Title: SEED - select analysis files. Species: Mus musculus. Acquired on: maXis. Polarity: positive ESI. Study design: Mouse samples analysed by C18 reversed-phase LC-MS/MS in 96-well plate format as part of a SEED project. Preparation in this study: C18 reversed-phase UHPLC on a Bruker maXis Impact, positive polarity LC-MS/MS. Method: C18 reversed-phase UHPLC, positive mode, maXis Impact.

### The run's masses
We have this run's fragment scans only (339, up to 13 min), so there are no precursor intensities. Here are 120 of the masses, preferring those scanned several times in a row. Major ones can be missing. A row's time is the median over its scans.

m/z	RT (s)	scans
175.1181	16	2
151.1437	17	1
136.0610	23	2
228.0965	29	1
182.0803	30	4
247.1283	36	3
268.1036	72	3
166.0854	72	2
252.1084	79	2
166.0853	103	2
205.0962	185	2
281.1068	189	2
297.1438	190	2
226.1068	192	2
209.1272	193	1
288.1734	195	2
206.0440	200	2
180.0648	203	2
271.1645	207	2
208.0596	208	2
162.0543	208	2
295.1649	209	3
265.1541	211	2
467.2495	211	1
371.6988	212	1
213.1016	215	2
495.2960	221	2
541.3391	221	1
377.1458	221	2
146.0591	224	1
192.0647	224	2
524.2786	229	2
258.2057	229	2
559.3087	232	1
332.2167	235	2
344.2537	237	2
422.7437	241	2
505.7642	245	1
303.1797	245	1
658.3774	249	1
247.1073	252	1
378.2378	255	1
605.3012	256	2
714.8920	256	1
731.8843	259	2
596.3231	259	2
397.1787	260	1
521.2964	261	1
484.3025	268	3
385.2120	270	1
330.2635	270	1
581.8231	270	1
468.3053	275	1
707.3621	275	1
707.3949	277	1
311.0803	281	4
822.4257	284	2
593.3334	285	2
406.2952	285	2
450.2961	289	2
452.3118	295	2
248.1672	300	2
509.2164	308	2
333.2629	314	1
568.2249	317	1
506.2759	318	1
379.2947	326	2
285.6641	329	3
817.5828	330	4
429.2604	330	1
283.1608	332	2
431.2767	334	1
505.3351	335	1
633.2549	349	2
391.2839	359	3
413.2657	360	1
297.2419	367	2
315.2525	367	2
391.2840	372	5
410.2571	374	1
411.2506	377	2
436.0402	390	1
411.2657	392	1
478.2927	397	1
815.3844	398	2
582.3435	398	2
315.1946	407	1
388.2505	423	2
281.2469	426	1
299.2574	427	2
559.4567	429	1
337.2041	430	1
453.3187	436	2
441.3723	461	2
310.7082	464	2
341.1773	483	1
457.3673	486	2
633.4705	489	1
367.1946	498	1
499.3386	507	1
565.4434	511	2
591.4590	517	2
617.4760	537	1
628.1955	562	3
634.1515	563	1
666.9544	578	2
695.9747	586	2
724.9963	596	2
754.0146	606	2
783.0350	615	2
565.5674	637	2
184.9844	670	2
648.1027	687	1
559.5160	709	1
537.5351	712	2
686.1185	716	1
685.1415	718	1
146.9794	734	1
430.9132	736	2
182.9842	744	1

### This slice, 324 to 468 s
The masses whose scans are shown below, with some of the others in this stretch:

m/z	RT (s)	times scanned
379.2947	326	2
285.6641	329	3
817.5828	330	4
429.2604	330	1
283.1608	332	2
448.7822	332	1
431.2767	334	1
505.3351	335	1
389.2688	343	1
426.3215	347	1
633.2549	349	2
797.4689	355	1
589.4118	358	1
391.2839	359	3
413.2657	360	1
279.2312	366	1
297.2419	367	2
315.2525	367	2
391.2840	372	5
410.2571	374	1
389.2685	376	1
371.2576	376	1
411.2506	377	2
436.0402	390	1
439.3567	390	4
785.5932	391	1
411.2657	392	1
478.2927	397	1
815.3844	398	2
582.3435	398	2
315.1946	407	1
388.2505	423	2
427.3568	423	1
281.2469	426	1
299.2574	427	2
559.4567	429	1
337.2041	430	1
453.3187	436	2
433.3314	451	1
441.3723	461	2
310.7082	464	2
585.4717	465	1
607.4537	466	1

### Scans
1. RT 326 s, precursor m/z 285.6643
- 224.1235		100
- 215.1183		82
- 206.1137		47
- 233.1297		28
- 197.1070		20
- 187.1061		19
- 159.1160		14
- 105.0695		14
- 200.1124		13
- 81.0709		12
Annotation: No confident formula. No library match.

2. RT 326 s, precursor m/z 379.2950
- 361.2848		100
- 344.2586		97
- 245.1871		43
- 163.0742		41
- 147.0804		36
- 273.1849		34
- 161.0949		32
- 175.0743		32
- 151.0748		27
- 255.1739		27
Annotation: C22H39N2O3+; most likely C22H38N2O3 as [M+H]+. No structure assigned.
Peaks: 361.2848 C22H37N2O2+ (H2O lost); 344.2586 C22H34NO2+ (H2O + NH3 lost); 175.0743 C11H11O2+; 163.0742 C10H11O2+; 161.0949 C11H13O+; 151.0748 C9H11O2+; 147.0804 C10H11O+

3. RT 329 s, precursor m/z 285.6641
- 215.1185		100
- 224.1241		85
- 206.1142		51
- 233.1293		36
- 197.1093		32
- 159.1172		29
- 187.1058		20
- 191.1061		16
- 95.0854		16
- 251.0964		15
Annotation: No confident formula. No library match.

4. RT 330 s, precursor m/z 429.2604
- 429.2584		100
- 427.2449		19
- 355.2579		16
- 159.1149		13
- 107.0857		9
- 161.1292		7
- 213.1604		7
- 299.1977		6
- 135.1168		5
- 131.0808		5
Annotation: Best ion formula, uncertain: C24H38NaO5+.
Peaks: 429.2584 precursor; 355.2579 C22H36NaO2+ (C2H2O3 lost); 135.1168 C10H15+; 107.0857 C8H11+

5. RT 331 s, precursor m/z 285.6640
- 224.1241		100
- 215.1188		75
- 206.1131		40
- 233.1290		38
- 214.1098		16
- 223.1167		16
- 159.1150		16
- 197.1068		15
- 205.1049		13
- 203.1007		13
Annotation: No confident formula. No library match.

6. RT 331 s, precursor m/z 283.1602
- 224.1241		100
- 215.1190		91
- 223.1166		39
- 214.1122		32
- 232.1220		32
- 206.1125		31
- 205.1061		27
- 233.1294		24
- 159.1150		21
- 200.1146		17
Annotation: No confident formula. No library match.

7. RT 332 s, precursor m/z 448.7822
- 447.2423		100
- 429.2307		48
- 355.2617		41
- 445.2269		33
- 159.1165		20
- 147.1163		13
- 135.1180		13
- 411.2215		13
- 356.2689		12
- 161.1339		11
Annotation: Small ions: 159.1165 C12H15+, 147.1163 C11H15+. No confident formula. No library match.

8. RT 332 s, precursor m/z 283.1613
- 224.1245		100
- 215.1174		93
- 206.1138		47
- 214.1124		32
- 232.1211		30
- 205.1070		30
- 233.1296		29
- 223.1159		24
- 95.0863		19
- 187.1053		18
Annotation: No confident formula. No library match.

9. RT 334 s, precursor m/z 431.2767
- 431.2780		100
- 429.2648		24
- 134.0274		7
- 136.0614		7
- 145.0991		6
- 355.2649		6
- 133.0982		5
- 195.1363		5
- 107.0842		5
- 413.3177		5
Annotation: Best ion formula, uncertain: C24H40NaO5+.

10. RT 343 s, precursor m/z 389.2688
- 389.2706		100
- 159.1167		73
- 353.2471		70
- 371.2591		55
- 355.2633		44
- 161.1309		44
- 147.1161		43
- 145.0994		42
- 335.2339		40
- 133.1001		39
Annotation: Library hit: CC(CCC(=O)O)C1CCC2C3CC(=O)C4CC(=O)CCC4(C)C3CCC12C; C24H36O4; [M+H]+.
Peaks: 389.2706 precursor; 371.2591 C24H35O3+ (H2O lost); 353.2471 C24H33O2+ (2 H2O lost); 335.2339 C24H31O+ (3 H2O lost); 161.1309 C12H17+; 159.1167 C12H15+; 147.1161 C11H15+; 145.0994 C11H13+; 133.1001 C10H13+

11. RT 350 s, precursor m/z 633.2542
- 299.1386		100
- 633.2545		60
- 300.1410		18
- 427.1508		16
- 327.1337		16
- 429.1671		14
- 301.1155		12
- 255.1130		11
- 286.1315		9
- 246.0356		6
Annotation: Best ion formula, uncertain: C33H37N4O9+.
Peaks: 633.2545 precursor; 429.1671 C27H25O5+; 327.1337 C18H19N2O4+; 301.1155 C16H17N2O4+; 299.1386 C17H19N2O3+; 286.1315 C19H16N3+; 255.1130 C15H15N2O2+; 246.0356 C7H8N3O7+

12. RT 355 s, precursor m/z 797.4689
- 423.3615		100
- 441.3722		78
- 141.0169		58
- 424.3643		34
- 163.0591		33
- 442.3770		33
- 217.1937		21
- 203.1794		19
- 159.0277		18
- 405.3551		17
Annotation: [M+H]+ of C42H68O14; a weak lead is Soyasaponin III, CC1(C)CC(O)C2(C)CCC3(C)C(=CCC4C5(C)CCC(OC6OC(C(=O)O)C(O)C(O)C6OC6OC(CO)C(O)C(O)C6O)C(C)(CO)C5CCC43C)C2C1 or something close to it. Likely class: Prenol lipids.
Peaks: 441.3722 C30H49O2+; 423.3615 C30H47O+; 405.3551 C23H49O5+; 217.1937 C16H25+; 203.1794 C15H23+; 163.0591 C6H11O5+; 159.0277 C6H7O5+; 141.0169 C6H5O4+

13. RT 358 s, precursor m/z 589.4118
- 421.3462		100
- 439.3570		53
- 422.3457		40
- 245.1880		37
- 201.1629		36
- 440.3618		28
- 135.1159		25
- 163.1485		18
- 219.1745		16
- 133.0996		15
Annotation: C35H57O7+; most likely C35H56O7 as [M+H]+. No structure assigned.
Peaks: 440.3618 C30H48O2+•; 439.3570 C30H47O2+; 421.3462 C30H45O+; 245.1880 C17H25O+; 219.1745 C15H23O+; 201.1629 C15H21+; 163.1485 C12H19+; 135.1159 C10H15+; 133.0996 C10H13+

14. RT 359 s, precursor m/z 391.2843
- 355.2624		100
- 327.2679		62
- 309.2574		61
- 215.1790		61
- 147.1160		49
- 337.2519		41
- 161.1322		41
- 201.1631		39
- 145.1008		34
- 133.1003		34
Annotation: 12-Ketolithocholic acid, C24H38O4, [M+H]+, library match (level 2). SMILES CC(CCC(=O)O)C1CCC2C3CCC4CC(O)CCC4(C)C3CC(=O)C12C. Belongs to Steroids and steroid derivatives.
Peaks: 355.2624 C24H35O2+ (2 H2O lost); 337.2519 C24H33O+ (3 H2O lost); 327.2679 C23H35O+ (CH2O2 + H2O lost); 309.2574 C23H33+; 215.1790 C16H23+; 201.1631 C15H21+; 161.1322 C12H17+; 147.1160 C11H15+; 145.1008 C11H13+; 133.1003 C10H13+

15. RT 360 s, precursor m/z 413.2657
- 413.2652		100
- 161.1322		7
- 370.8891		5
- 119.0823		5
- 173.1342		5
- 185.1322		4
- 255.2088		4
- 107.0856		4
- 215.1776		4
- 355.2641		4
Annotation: Appears at about the same time as scan 14, and the two masses fit one molecule, C24H38O4, as [M+H]+ there and [M+Na]+ here. So this ion is probably C24H38NaO4+.
Candidates for C24H38O4 [M+Na]+, with the chance of each: Apocholic acid, CC(CCC(=O)O)C1CCC2=C3CCC4CC(O)CCC4(C)C3CC(O)C21C 0.41; 3alpha,7beta-Dihydroxy-5beta-chol-22-en-24-oic Acid, CC(C=CC(=O)O)C1CCC2C3C(O)CC4CC(O)CCC4(C)C3CCC12C 0.05; 3alpha,12alpha-Dihydroxy-5beta-chol-22-en-24-oic Acid, CC(C=CC(=O)O)C1CCC2C3CCC4CC(O)CCC4(C)C3CC(O)C12C 0.03; none of these 0.51
Peaks: 413.2652 precursor; 355.2641 C24H35O2+; 185.1322 C14H17+; 161.1322 C12H17+; 107.0856 C8H11+

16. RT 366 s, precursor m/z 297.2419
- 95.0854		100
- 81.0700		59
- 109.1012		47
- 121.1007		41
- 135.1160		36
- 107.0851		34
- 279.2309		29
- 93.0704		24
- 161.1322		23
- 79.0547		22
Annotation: The ion is C18H33O3+.
Peaks: 279.2309 C18H31O2+ (H2O lost); 161.1322 C12H17+; 135.1160 C10H15+; 121.1007 C9H13+; 109.1012 C8H13+; 107.0851 C8H11+; 95.0854 C7H11+; 93.0704 C7H9+; 81.0700 C6H9+; 79.0547 C6H7+

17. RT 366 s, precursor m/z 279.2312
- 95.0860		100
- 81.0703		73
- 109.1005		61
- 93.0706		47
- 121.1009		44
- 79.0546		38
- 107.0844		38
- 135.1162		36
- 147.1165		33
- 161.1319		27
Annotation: The ion is C18H31O2+. Likely class: Fatty Acyls.
Peaks: 161.1319 C12H17+; 147.1165 C11H15+; 135.1162 C10H15+; 121.1009 C9H13+; 109.1005 C8H13+; 107.0844 C8H11+; 95.0860 C7H11+; 93.0706 C7H9+; 81.0703 C6H9+; 79.0546 C6H7+

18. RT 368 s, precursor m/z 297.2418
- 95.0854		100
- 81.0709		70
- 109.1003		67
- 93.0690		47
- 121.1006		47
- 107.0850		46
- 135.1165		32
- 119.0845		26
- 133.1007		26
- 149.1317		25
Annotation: Best ion formula, uncertain: C18H33O3+.
Peaks: 149.1317 C11H17+; 135.1165 C10H15+; 133.1007 C10H13+; 121.1006 C9H13+; 119.0845 C9H11+; 109.1003 C8H13+; 107.0850 C8H11+; 95.0854 C7H11+; 93.0690 C7H9+

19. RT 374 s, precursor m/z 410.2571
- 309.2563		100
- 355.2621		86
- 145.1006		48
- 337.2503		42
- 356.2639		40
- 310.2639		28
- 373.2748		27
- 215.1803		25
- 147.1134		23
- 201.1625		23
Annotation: Small ions: 145.1006 C11H13+. No confident formula. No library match.

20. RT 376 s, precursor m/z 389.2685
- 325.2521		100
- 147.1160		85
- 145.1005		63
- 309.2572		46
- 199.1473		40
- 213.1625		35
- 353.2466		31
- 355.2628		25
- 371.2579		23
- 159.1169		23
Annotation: The ion is C24H37O4+. Likely class: Steroids and steroid derivatives.
Peaks: 371.2579 C24H35O3+ (H2O lost); 353.2466 C24H33O2+ (2 H2O lost); 325.2521 C23H33O+ (CH2O2 + H2O lost); 309.2572 C23H33+ (CH4O4 lost); 213.1625 C16H21+; 199.1473 C15H19+; 159.1169 C12H15+; 147.1160 C11H15+; 145.1005 C11H13+

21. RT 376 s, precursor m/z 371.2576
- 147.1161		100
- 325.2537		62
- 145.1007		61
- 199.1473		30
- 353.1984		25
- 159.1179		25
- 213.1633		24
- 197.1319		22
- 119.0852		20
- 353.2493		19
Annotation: The ion is C24H35O3+. Likely class: Steroids and steroid derivatives.
Peaks: 213.1633 C16H21+; 199.1473 C15H19+; 197.1319 C15H17+; 147.1161 C11H15+; 145.1007 C11H13+; 119.0852 C9H11+

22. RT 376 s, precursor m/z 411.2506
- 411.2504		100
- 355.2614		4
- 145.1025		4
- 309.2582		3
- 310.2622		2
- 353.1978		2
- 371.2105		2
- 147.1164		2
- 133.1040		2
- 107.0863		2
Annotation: Best ion formula, uncertain: C24H36NaO4+. This scan alone may not settle the call.

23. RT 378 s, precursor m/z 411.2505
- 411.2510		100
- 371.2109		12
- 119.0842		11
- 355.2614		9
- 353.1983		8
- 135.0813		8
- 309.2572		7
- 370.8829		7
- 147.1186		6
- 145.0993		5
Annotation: Best ion formula, uncertain: C24H36NaO4+. This scan alone may not settle the call.

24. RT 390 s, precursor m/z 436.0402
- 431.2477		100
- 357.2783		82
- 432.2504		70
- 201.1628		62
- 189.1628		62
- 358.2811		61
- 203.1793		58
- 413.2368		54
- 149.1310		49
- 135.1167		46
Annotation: Small ions: 135.1167 C10H15+. No confident formula. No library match.

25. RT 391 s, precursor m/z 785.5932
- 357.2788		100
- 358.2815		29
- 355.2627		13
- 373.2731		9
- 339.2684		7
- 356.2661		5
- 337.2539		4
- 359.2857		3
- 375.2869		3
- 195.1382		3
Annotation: The ion is C48H81O8+. Likely class: Steroids and steroid derivatives.
Peaks: 373.2731 C24H37O3+; 357.2788 C24H37O2+; 355.2627 C24H35O2+; 339.2684 C24H35O+

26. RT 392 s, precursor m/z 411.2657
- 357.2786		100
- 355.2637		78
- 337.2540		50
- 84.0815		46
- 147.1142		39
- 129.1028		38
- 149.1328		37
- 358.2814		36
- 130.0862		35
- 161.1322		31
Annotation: Small ions: 161.1322 C12H17+, 149.1328 C11H17+, 129.1028 C6H13N2O+, 84.0815 C5H10N+. No confident formula. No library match.

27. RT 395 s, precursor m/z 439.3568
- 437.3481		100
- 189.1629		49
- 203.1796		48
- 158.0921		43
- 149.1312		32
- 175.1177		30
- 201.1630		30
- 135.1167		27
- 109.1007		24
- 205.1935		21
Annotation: The ion is C30H47O2+.
Peaks: 205.1935 C15H25+; 203.1796 C15H23+; 201.1630 C15H21+; 189.1629 C14H21+; 149.1312 C11H17+; 135.1167 C10H15+; 109.1007 C8H13+

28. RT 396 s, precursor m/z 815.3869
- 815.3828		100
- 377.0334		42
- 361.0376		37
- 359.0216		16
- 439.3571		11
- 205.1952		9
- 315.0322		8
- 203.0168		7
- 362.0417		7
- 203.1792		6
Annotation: C41H60NaO15+; most likely C41H60O15 as [M+Na]+. No structure assigned.
Candidates for C41H60O15 [M+Na]+, with the chance of each: Betavulgaroside II, CC1(C)CCC2(C(=O)O)CCC3(C)C(=CCC4C5(C)CCC(OC6OC(C(=O)O)C7OC(O)(C(=O)O)C(OCC(=O)O)OC7C6O)C(C)(C)C5CCC43C)C2C1 0.18; CC1(C)CCC2(C(=O)O)C=CC3(C)C(=CCC4C5(C)CCC(OC6OC(C(=O)O)C(O)C(OC(OCC(=O)O)C(O)C(=O)O)C6O)C(C)(C)C5CCC43C)C2C1 (in silico) 0.03; none of these 0.79
Peaks: 815.3828 precursor; 439.3571 C30H47O2+; 205.1952 C15H25+; 203.1792 C15H23+

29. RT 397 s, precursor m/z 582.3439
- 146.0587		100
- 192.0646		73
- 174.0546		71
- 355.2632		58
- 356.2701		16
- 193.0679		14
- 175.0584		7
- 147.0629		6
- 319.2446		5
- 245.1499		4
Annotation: C34H48NO7+; most likely C34H47NO7 as [M+H]+. No structure assigned. This scan alone may not settle the call.
Candidates for C34H47NO7 [M+H]+, with the chance of each: CC(CCC(=O)O)C1CCC2C3C(O)CC4CC(OC(=O)CC5C(=O)Nc6ccccc65)CCC4(C)C3CC(O)C12C (in silico) 0.16; none of these 0.84
Peaks: 356.2701 C24H36O2+•; 355.2632 C24H35O2+; 319.2446 C17H35O5+; 192.0646 C10H10NO3+; 174.0546 C10H8NO2+; 146.0587 C9H8NO+

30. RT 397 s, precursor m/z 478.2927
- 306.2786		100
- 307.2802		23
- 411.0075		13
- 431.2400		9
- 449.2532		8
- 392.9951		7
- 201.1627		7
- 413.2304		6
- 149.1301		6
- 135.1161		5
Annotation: [M+H]+ of C23H44NO7P; a weak lead is GP-NAE 18:2, CCCCCC=CCC=CCCCCCCCC(=O)NCCOP(=O)(O)OCC(O)CO or something close to it. Likely class: Glycerophospholipids.
Candidates, with the chance of each: GP-NAE 18:2, CCCCCC=CCC=CCCCCCCCC(=O)NCCOP(=O)(O)OCC(O)CO as [M+H]+ 0.40; CCCCCC=CCC=CCCCCCCCC(=O)C(CN)OP(=O)(O)OCC(O)CO as [M+H]+ 0.09; CCCCCC=CCC=CCC=CCCCCC(=O)OCC(O)COP(=O)(O)OCC as [M+NH4]+ 0.09; CCC=CCC=CCC=CCCCCCCCC(=O)OCC(O)COP(=O)(O)OCC as [M+NH4]+ 0.07; none of these 0.35
Peaks: 306.2786 C20H36NO+; 201.1627 C15H21+; 135.1161 C10H15+

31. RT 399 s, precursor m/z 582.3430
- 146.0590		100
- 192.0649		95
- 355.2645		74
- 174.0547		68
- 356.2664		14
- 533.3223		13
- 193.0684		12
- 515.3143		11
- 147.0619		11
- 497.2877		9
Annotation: C34H48NO7+; most likely C34H47NO7 as [M+H]+. No structure assigned. This scan alone may not settle the call.
Candidates for C34H47NO7 [M+H]+, with the chance of each: CC(CCC(=O)O)C1CCC2C3C(O)CC4CC(OC(=O)CC5C(=O)Nc6ccccc65)CCC4(C)C3CC(O)C12C (in silico) 0.16; none of these 0.84
Peaks: 497.2877 C30H41O6+ (C4H7NO lost); 192.0649 C10H10NO3+; 174.0547 C10H8NO2+; 146.0590 C9H8NO+

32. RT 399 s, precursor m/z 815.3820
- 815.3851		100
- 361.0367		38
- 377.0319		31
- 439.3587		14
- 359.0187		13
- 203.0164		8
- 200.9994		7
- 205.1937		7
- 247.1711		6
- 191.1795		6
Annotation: [M+Na]+ of C41H60O15; a weak lead is Betavulgaroside II, CC1(C)CCC2(C(=O)O)CCC3(C)C(=CCC4C5(C)CCC(OC6OC(C(=O)O)C7OC(O)(C(=O)O)C(OCC(=O)O)OC7C6O)C(C)(C)C5CCC43C)C2C1 or something close to it.
Peaks: 815.3851 precursor; 205.1937 C15H25+; 200.9994 C5H6NaO7+; 191.1795 C14H23+

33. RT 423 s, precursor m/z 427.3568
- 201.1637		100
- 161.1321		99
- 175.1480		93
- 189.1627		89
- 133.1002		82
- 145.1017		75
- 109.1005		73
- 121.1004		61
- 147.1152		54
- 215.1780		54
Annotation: The ion is C29H47O2+.
Peaks: 215.1780 C16H23+; 201.1637 C15H21+; 189.1627 C14H21+; 175.1480 C13H19+; 161.1321 C12H17+; 147.1152 C11H15+; 145.1017 C11H13+; 133.1002 C10H13+; 121.1004 C9H13+; 109.1005 C8H13+

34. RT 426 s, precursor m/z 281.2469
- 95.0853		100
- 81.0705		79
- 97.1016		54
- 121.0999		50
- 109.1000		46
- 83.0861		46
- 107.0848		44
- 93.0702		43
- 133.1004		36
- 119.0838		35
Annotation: The ion is C18H33O2+. Likely class: Fatty Acyls.
Peaks: 133.1004 C10H13+; 121.0999 C9H13+; 109.1000 C8H13+; 107.0848 C8H11+; 97.1016 C7H13+; 95.0853 C7H11+; 93.0702 C7H9+; 83.0861 C6H11+; 81.0705 C6H9+

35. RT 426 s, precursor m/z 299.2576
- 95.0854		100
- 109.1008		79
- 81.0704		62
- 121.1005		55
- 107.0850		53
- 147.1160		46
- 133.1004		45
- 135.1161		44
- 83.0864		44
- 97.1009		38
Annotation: Tentatively the lipid FA 18:1;O (C18H34O3, [M+H]+).
Peaks: 147.1160 C11H15+; 135.1161 C10H15+; 133.1004 C10H13+; 121.1005 C9H13+; 109.1008 C8H13+; 107.0850 C8H11+; 97.1009 C7H13+; 95.0854 C7H11+; 81.0704 C6H9+

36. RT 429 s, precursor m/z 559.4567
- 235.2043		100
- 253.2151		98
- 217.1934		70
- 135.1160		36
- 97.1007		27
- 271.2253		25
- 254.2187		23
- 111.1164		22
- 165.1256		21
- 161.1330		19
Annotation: Best ion formula, uncertain: C32H63O7+.
Candidates for C32H62O7 [M+H]+, with the chance of each: O=C(O)CCCCCCCCC(O)CCCCCCOC(=O)CCCCCCCCC(O)CCCCCCO 0.07; O=C(O)CCCCCCCCC(CCCCCCO)OC(=O)CCCCCCCCC(O)CCCCCCO 0.06; none of these 0.87
Peaks: 271.2253 C16H31O3+; 253.2151 C16H29O2+; 235.2043 C16H27O+; 217.1934 C16H25+; 165.1256 C11H17O+; 135.1160 C10H15+; 111.1164 C8H15+; 97.1007 C7H13+

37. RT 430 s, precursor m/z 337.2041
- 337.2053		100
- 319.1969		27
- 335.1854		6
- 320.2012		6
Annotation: Best ion formula, uncertain: C19H30ClN2O+. This scan alone may not settle the call.

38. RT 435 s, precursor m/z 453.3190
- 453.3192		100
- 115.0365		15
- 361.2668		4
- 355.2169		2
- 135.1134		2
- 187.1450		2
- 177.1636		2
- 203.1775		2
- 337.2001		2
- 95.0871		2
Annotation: C24H46NaO6+; most likely C24H46O6 as [M+Na]+. No structure assigned. This scan alone may not settle the call.
Peaks: 453.3192 precursor; 177.1636 C13H21+; 115.0365 C3H8NaO3+

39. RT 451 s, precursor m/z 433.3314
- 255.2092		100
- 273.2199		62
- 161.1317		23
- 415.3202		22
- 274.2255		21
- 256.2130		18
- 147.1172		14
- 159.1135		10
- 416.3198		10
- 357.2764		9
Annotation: The ion is C27H45O4+.
Peaks: 415.3202 C27H43O3+ (H2O lost); 357.2764 C24H37O2+ (C3H8O2 lost); 273.2199 C19H29O+; 255.2092 C19H27+; 161.1317 C12H17+; 147.1172 C11H15+

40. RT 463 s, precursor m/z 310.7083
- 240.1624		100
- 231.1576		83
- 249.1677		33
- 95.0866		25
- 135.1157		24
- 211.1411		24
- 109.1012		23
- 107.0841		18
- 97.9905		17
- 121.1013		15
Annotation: Small ions: 109.1012 C8H13+. No confident formula. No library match.

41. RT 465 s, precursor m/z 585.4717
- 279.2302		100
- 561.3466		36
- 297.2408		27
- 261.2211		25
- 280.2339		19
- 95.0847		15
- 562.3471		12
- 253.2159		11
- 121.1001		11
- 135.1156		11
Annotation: Best ion formula, uncertain: C34H65O7+.
Peaks: 297.2408 C18H33O3+; 279.2302 C18H31O2+; 261.2211 C18H29O+; 253.2159 C16H29O2+; 135.1156 C10H15+; 121.1001 C9H13+; 95.0847 C7H11+

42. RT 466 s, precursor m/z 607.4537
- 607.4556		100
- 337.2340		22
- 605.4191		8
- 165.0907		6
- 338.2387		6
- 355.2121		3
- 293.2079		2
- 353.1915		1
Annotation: Best ion formula, uncertain: C34H64NaO7+.
Peaks: 607.4556 precursor; 355.2121 C19H31O6+; 353.1915 C17H30NaO6+; 165.0907 C10H13O2+

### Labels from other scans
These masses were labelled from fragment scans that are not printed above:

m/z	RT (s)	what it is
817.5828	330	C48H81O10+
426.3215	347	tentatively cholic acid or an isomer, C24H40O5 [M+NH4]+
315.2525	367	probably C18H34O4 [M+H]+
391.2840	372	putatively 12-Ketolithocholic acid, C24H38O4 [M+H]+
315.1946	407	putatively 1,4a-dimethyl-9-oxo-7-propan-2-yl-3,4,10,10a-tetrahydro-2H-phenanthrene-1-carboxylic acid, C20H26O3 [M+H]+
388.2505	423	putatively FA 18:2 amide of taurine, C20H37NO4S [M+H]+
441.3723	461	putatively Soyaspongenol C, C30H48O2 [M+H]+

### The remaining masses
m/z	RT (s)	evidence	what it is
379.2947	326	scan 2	probably C22H38N2O3 [M+H]+
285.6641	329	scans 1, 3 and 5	unknown
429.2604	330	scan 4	tentatively C24H38NaO5+
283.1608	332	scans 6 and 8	unknown
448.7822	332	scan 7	unknown
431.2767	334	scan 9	tentatively C24H40NaO5+
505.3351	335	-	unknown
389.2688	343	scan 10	putatively CC(CCC(=O)O)C1CCC2C3CC(=O)C4CC(=O)CCC4(C)C3CCC12C, C24H36O4 [M+H]+
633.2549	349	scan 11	tentatively C33H37N4O9+
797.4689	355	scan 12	tentatively Soyasaponin III or an isomer, C42H68O14 [M+H]+
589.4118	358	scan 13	probably C35H56O7 [M+H]+
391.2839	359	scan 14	putatively 12-Ketolithocholic acid, C24H38O4 [M+H]+
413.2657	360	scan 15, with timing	probably [M+Na]+ of the molecule that gives 391.2839 (putatively 12-Ketolithocholic acid)
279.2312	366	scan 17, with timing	probably [M+H-2H2O]+ of the molecule that gives 315.2525 (C18H34O4)
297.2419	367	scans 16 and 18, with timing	probably [M+H-H2O]+ of the molecule that gives 315.2525 (C18H34O4)
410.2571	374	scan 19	unknown
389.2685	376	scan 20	C24H37O4+
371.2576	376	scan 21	C24H35O3+
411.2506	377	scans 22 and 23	tentatively C24H36NaO4+
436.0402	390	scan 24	unknown
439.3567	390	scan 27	C30H47O2+
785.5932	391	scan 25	C48H81O8+
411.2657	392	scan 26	unknown
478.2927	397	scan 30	tentatively GP-NAE 18:2 or an isomer, C23H44NO7P [M+H]+
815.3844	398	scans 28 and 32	tentatively Betavulgaroside II or an isomer, C41H60O15 [M+Na]+
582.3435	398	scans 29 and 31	probably C34H47NO7 [M+H]+
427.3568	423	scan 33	C29H47O2+
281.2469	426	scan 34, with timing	probably [M+H-H2O]+ of the molecule that gives 299.2574 (tentatively FA 18:1;O)
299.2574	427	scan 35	tentatively FA 18:1;O, C18H34O3 [M+H]+
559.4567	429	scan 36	tentatively C32H63O7+
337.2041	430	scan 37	tentatively C19H30ClN2O+
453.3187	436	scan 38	probably C24H46O6 [M+Na]+
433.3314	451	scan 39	C27H45O4+
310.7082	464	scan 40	unknown
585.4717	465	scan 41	tentatively C34H65O7+
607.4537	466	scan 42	tentatively C34H64NaO7+

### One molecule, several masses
- At 359 s, 2 masses probably come from one molecule, putatively 12-Ketolithocholic acid (C24H38O4): 391.2839 [M+H]+ and 413.2657 [M+Na]+.
- At 367 s, 3 masses probably come from one molecule, C18H34O4: 315.2525 [M+H]+, 297.2419 [M+H-H2O]+ and 279.2312 [M+H-2H2O]+.
- At 427 s, 2 masses probably come from one molecule, tentatively FA 18:1;O (C18H34O3): 299.2574 [M+H]+ and 281.2469 [M+H-H2O]+.